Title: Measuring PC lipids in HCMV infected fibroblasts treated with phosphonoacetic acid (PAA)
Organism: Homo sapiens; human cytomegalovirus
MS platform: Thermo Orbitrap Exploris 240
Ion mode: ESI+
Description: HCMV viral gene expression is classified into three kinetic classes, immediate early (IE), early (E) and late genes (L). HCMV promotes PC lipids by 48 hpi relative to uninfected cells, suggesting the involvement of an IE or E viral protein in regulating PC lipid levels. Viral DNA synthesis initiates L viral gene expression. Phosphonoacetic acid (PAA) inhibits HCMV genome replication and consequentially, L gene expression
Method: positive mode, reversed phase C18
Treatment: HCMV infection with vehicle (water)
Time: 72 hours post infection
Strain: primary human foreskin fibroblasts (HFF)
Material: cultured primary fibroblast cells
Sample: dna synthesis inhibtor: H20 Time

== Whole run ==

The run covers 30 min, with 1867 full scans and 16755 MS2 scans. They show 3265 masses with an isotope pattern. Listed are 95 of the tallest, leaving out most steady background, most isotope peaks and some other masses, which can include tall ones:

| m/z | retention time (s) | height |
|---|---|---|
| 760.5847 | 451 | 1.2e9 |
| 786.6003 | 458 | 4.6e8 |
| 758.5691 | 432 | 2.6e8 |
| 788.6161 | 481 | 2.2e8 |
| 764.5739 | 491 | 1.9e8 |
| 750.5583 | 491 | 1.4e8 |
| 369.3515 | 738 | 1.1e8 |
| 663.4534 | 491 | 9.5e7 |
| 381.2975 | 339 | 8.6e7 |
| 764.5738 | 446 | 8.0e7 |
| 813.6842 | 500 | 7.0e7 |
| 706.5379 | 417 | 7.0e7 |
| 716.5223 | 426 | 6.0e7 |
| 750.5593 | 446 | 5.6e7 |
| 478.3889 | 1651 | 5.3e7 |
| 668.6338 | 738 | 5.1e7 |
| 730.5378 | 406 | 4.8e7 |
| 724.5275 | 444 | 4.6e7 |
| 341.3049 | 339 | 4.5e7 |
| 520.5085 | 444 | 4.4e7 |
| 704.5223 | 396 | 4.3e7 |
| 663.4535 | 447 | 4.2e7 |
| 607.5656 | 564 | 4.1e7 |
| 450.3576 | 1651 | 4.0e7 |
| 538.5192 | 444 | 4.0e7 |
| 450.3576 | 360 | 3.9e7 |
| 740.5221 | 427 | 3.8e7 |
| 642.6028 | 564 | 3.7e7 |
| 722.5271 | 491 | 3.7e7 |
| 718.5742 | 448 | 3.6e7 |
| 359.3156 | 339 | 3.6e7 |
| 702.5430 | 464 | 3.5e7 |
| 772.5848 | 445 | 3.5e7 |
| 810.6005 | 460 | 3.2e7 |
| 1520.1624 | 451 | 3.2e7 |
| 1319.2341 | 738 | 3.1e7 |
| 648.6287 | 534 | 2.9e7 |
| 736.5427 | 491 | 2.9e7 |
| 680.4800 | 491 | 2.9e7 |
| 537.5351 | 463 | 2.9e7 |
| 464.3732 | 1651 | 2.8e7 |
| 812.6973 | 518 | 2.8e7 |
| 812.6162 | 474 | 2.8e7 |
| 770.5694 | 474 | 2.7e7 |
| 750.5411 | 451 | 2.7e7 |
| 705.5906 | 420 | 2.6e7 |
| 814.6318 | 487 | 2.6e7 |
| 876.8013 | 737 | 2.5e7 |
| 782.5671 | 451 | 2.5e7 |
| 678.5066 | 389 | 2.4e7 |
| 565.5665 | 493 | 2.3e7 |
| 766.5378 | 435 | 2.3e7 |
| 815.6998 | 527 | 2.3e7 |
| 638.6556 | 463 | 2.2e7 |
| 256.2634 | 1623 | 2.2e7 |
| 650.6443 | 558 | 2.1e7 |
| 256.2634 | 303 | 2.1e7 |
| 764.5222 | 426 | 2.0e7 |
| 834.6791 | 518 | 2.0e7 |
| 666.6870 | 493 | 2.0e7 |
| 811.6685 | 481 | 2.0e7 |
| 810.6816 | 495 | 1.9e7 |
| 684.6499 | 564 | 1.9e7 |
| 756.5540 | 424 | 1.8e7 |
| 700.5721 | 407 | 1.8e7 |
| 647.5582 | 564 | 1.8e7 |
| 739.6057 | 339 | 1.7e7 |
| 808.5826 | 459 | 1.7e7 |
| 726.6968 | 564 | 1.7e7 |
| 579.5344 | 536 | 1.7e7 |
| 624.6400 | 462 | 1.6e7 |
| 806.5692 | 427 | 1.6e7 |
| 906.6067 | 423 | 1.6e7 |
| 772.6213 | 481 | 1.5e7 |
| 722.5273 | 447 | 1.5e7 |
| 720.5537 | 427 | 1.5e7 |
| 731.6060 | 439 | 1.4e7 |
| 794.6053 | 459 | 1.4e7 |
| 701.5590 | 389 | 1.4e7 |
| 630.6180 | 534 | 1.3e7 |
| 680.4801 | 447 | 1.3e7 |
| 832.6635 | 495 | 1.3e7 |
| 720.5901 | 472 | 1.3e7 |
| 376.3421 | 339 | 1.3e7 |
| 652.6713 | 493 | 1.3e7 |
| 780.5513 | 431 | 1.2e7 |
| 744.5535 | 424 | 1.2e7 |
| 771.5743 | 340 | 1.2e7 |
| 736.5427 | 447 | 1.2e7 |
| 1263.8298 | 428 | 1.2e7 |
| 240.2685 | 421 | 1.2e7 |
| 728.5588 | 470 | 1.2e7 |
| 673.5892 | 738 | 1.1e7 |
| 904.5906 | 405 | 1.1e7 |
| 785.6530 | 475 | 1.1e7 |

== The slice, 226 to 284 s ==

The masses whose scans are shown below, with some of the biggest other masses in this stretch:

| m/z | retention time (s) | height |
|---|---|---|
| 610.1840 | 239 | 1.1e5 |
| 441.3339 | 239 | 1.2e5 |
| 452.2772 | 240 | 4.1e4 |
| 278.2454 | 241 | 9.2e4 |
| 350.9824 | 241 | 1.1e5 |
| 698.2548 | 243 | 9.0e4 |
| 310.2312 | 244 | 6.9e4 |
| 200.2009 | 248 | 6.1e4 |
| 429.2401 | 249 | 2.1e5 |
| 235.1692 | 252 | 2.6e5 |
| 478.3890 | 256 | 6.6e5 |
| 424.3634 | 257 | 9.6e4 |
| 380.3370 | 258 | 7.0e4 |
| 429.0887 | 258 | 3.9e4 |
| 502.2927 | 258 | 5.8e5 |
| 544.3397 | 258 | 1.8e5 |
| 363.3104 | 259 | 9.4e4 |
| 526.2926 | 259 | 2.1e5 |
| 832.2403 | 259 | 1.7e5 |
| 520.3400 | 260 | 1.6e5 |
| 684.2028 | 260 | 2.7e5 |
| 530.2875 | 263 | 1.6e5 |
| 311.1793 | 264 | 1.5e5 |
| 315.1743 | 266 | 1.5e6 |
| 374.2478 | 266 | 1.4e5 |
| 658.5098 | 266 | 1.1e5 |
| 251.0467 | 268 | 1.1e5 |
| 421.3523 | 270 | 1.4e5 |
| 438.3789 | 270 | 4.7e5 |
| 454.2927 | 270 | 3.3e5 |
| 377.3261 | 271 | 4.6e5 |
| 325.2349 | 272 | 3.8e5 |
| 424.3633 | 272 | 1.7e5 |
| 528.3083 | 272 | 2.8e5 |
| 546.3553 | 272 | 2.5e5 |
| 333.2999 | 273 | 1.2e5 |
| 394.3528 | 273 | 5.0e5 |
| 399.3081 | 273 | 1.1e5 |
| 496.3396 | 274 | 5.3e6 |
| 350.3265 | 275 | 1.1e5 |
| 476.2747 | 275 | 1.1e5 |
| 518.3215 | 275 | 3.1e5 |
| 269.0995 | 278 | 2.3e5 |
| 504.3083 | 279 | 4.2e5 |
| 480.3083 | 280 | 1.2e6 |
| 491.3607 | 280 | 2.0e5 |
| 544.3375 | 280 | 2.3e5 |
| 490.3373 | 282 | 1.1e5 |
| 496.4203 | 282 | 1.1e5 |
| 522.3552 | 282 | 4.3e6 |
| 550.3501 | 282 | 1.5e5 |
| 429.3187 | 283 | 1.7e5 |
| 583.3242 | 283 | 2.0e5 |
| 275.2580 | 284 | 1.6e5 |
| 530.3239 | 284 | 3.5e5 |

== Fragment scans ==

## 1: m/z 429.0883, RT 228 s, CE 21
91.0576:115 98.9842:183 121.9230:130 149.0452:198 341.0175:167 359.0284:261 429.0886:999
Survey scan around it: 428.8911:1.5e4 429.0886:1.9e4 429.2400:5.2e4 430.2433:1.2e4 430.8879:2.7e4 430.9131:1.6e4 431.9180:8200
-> Reads as siloxane background ion. The spectrum may be mixed.

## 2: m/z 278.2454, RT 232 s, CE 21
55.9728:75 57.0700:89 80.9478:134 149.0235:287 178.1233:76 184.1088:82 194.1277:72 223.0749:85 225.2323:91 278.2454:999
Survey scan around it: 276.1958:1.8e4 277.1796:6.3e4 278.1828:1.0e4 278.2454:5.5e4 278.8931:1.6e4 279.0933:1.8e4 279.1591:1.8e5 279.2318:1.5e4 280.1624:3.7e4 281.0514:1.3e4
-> The ion is C16H33NNaO+. Another ion of the same compound would help confirm this.

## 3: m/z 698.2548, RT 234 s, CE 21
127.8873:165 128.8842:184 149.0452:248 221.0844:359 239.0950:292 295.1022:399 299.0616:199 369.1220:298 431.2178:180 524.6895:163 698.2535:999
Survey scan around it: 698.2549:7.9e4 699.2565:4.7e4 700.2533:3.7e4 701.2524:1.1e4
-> Reads as siloxane background ion. A better scan would help confirm this.

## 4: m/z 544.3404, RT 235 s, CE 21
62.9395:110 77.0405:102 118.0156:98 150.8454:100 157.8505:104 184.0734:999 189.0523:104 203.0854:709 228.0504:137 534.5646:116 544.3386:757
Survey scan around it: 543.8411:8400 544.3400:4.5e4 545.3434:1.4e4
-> Likely formula C28H50NO7P ([M+H]+, ion C28H51NO7P+). A better scan would help confirm this.
Annotated peaks: 544.3386 C28H51NO7P+ (precursor); 203.0854 C16H11+; 189.0523 C4H14O6P+; 184.0734 C5H15NO4P+

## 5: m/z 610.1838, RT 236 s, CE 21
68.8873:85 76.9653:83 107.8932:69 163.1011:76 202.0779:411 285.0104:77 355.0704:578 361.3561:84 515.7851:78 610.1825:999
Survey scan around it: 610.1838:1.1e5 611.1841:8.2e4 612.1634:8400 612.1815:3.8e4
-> Reads as siloxane background ion. A better scan would help confirm this.

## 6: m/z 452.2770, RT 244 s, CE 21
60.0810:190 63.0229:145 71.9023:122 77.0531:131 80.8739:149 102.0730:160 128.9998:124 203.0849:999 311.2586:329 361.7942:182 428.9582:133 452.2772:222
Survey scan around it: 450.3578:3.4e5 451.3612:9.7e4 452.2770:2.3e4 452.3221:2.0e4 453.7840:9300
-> Level 3: LPE 16:1 | C21H42NO7P | [M+H]+.
Annotated peaks: 452.2772 C21H43NO7P+ (precursor); 311.2586 C19H35O3+; 203.0849 C16H11+; 63.0229 C5H3+

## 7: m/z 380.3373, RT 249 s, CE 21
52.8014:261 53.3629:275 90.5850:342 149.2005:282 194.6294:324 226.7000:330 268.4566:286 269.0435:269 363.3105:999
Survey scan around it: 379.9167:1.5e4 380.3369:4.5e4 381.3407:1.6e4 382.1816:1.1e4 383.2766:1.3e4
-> The ion is C20H46NO5+. Another ion of the same compound would help confirm this. Much of the strong signal is not assigned to this ion.

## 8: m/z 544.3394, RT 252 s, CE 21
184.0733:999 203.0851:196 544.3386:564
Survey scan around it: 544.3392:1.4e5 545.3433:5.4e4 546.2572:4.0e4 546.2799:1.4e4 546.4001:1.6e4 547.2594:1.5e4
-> The ion is C28H51NO7P+. Class: Glycerophospholipids.
Annotated peaks: 544.3386 C28H51NO7P+ (precursor); 203.0851 C16H11+; 184.0733 C5H15NO4P+

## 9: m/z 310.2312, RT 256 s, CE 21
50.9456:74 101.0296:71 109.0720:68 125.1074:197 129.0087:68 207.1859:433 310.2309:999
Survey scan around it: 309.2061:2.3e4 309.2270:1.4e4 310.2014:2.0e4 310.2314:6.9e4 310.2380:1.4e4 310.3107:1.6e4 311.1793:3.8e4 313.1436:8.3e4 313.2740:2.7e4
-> Tentative composition C17H32N3S+. A better scan would help confirm this.
Annotated peaks: 310.2309 C17H32N3S+ (precursor); 207.1859 C13H23N2+; 125.1074 C7H13N2+

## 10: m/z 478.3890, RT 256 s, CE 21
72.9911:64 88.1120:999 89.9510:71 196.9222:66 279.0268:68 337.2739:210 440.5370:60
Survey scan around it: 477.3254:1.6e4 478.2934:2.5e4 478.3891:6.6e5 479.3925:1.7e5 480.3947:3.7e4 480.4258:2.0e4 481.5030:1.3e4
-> Tentative composition C29H52NO4+. Class: Steroids and steroid derivatives.
Annotated peaks: 337.2739 C21H37O3+; 88.1120 C5H14N+; 72.9911 C2HO3+

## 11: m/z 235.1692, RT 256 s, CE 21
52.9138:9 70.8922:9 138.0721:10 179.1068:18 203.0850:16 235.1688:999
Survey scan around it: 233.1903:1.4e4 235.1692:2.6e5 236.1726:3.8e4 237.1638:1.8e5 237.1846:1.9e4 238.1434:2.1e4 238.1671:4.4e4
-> Tentative composition C15H23O2+.

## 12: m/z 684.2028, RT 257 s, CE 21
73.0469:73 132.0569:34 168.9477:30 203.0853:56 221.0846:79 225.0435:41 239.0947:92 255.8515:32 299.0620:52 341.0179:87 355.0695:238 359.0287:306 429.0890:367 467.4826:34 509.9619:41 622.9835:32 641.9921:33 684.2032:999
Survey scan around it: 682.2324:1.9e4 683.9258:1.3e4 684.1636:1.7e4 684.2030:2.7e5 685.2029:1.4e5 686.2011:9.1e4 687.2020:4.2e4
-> Reads as siloxane background ion.

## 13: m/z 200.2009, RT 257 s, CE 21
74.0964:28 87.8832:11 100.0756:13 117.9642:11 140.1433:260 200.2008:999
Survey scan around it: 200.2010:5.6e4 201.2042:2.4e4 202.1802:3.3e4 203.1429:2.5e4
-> Formula: undetermined. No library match.

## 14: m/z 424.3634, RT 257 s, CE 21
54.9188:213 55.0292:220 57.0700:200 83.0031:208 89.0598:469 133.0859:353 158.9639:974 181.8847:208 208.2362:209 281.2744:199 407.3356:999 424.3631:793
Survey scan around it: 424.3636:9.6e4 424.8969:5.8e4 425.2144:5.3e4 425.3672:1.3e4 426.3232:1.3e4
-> Tentatively Laureth-5, CCCCCCCCCCCCOCCOCCOCCOCCOCCO or a related isomer (C22H46O6, [M+NH4]+).

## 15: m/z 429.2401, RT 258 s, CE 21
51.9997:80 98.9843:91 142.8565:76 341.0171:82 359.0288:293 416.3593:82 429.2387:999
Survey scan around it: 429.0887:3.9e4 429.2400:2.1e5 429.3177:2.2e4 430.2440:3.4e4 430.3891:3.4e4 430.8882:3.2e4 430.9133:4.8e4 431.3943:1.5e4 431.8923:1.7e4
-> Reads as siloxane background ion. A better scan would help confirm this.

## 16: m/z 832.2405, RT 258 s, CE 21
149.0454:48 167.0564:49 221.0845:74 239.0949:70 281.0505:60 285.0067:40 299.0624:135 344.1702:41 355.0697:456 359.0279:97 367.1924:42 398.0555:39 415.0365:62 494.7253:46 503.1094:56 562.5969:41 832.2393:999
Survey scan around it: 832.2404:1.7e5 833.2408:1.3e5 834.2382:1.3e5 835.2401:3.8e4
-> Formula: undetermined. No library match.

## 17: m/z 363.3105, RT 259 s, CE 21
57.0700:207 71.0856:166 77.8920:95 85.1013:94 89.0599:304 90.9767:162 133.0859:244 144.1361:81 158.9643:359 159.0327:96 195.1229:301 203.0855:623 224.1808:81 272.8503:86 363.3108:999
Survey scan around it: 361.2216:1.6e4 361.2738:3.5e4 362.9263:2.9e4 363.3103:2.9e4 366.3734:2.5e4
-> Elutes with scan 7, which has this ion among its fragments, so it may be a piece formed before the scan. Going by this scan only: Tentative composition C20H43O5+.

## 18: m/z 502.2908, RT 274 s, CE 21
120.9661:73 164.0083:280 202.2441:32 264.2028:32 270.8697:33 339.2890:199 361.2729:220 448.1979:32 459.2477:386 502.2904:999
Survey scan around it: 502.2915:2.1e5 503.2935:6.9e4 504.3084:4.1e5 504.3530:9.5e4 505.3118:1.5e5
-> Likely formula C23H46NO7P ([M+Na]+, ion C23H46NNaO7P+). Class: Glycerophospholipids.
Annotated peaks: 502.2904 C23H46NNaO7P+ (precursor); 459.2477 C21H41NaO7P+ loss of C2H5N; 339.2890 C21H39O3+; 164.0083 C2H8NNaO4P+

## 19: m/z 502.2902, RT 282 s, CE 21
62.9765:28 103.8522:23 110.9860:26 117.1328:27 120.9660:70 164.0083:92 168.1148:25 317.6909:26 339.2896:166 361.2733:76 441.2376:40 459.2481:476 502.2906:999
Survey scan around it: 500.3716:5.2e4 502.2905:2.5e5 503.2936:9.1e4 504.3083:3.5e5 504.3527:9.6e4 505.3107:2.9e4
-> [M+Na]+ of C23H46NO7P. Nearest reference: LPE 18:1; the fit is partial. The chain is known only by its carbons and double bonds. Class: lysophosphatidylethanolamine.
Annotated peaks: 502.2906 C23H46NNaO7P+ (precursor); 459.2481 C21H41NaO7P+ loss of C2H5N; 441.2376 C21H39NaO6P+ loss of C2H7NO; 339.2896 C21H39O3+; 164.0083 C2H8NNaO4P+

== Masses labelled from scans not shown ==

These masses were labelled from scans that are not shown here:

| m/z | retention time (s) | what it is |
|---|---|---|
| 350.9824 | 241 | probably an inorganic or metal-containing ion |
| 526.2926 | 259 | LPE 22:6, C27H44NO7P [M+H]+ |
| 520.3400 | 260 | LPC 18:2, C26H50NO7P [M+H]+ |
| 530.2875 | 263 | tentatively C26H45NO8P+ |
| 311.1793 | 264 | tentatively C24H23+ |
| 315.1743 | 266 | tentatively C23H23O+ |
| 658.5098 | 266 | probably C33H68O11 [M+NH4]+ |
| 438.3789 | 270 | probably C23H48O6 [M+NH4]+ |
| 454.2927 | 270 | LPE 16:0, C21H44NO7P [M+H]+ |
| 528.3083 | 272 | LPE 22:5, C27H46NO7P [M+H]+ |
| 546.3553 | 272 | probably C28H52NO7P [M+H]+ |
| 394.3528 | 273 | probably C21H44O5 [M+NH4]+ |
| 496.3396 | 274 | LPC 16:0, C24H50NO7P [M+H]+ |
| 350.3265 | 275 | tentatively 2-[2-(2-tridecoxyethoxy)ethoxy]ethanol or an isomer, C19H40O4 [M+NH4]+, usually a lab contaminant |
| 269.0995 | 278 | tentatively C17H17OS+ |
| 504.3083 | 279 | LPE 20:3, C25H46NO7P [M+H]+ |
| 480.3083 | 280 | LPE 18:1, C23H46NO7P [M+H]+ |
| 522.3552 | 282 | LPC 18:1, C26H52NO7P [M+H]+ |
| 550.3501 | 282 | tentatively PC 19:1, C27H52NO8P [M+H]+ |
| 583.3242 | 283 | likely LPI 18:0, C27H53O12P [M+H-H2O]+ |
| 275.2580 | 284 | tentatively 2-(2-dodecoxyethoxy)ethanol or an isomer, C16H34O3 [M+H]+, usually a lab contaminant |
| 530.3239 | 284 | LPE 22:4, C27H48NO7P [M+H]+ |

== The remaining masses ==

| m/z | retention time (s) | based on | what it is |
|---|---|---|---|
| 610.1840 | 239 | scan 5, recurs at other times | probably a siloxane background ion (perhaps background, or a peak's tail) |
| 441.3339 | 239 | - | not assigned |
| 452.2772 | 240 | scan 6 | LPE 16:1, C21H42NO7P [M+H]+ |
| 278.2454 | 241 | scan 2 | probably C16H33NNaO+ |
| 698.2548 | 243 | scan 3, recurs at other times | probably a siloxane background ion (perhaps background, or a peak's tail) |
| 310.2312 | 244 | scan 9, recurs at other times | tentatively C17H32N3S+ (perhaps background, or a peak's tail) |
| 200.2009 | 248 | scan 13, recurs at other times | not assigned (perhaps background, or a peak's tail) |
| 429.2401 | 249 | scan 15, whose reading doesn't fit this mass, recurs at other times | not assigned (perhaps background, or a peak's tail) |
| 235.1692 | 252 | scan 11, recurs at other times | tentatively C15H23O2+ (perhaps background, or a peak's tail) |
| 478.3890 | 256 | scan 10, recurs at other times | tentatively C29H52NO4+ (perhaps background, or a peak's tail) |
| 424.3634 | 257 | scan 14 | tentatively Laureth-5 or an isomer, C22H46O6 [M+NH4]+, usually a lab contaminant |
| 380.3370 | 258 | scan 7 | probably C20H46NO5+ (the spectrum may be mixed) |
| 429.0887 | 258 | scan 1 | probably a siloxane background ion |
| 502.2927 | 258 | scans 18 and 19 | tentatively LPE 18:1 or an isomer, C23H46NO7P [M+Na]+ |
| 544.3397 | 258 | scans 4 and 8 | probably C28H50NO7P [M+H]+ |
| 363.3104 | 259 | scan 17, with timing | C20H43O5+, probably an in-source fragment of the molecule that gives 380.3370 (C20H46NO5+) |
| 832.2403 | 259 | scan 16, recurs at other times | not assigned (perhaps background, or a peak's tail) |
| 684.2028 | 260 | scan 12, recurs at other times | probably a siloxane background ion (perhaps background, or a peak's tail) |
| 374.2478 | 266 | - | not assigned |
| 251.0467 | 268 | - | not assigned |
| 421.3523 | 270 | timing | probably [M+H]+ of the molecule that gives 438.3789 (C23H48O6) |
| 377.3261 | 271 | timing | probably [M+H]+ of the molecule that gives 394.3528 (C21H44O5) |
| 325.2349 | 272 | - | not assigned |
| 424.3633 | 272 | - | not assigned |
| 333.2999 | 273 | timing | probably [M+H]+ of the molecule that gives 350.3265 (tentatively 2-[2-(2-tridecoxyethoxy)ethoxy]ethanol or an isomer), usually a lab contaminant |
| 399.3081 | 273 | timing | probably [M+Na]+ of the molecule that gives 394.3528 (C21H44O5) |
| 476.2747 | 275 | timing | probably [M+Na]+ of the molecule that gives 454.2927 (LPE 16:0) |
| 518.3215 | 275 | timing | probably [M+Na]+ of the molecule that gives 496.3396 (LPC 16:0) |
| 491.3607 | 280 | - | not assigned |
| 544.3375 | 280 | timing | probably [M+Na]+ of the molecule that gives 522.3552 (LPC 18:1) |
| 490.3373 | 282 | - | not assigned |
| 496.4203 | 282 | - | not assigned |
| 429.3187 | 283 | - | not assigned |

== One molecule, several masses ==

- At 270 s, 2 masses probably come from one molecule, LPE 16:0 (C21H44NO7P): 454.2927 [M+H]+ and 476.2747 [M+Na]+.
- At 270 s, 2 masses probably come from one molecule, C23H48O6: 438.3789 [M+NH4]+ and 421.3523 [M+H]+.
- At 273 s, 3 masses probably come from one molecule, C21H44O5: 394.3528 [M+NH4]+, 377.3261 [M+H]+ and 399.3081 [M+Na]+.
- At 274 s, 2 masses probably come from one molecule, LPC 16:0 (C24H50NO7P): 496.3396 [M+H]+ and 518.3215 [M+Na]+.
- At 275 s, 2 masses probably come from one molecule, tentatively 2-[2-(2-tridecoxyethoxy)ethoxy]ethanol or an isomer (C19H40O4), usually a lab contaminant: 350.3265 [M+NH4]+ and 333.2999 [M+H]+.
- At 282 s, 2 masses probably come from one molecule, LPC 18:1 (C26H52NO7P): 522.3552 [M+H]+ and 544.3375 [M+Na]+.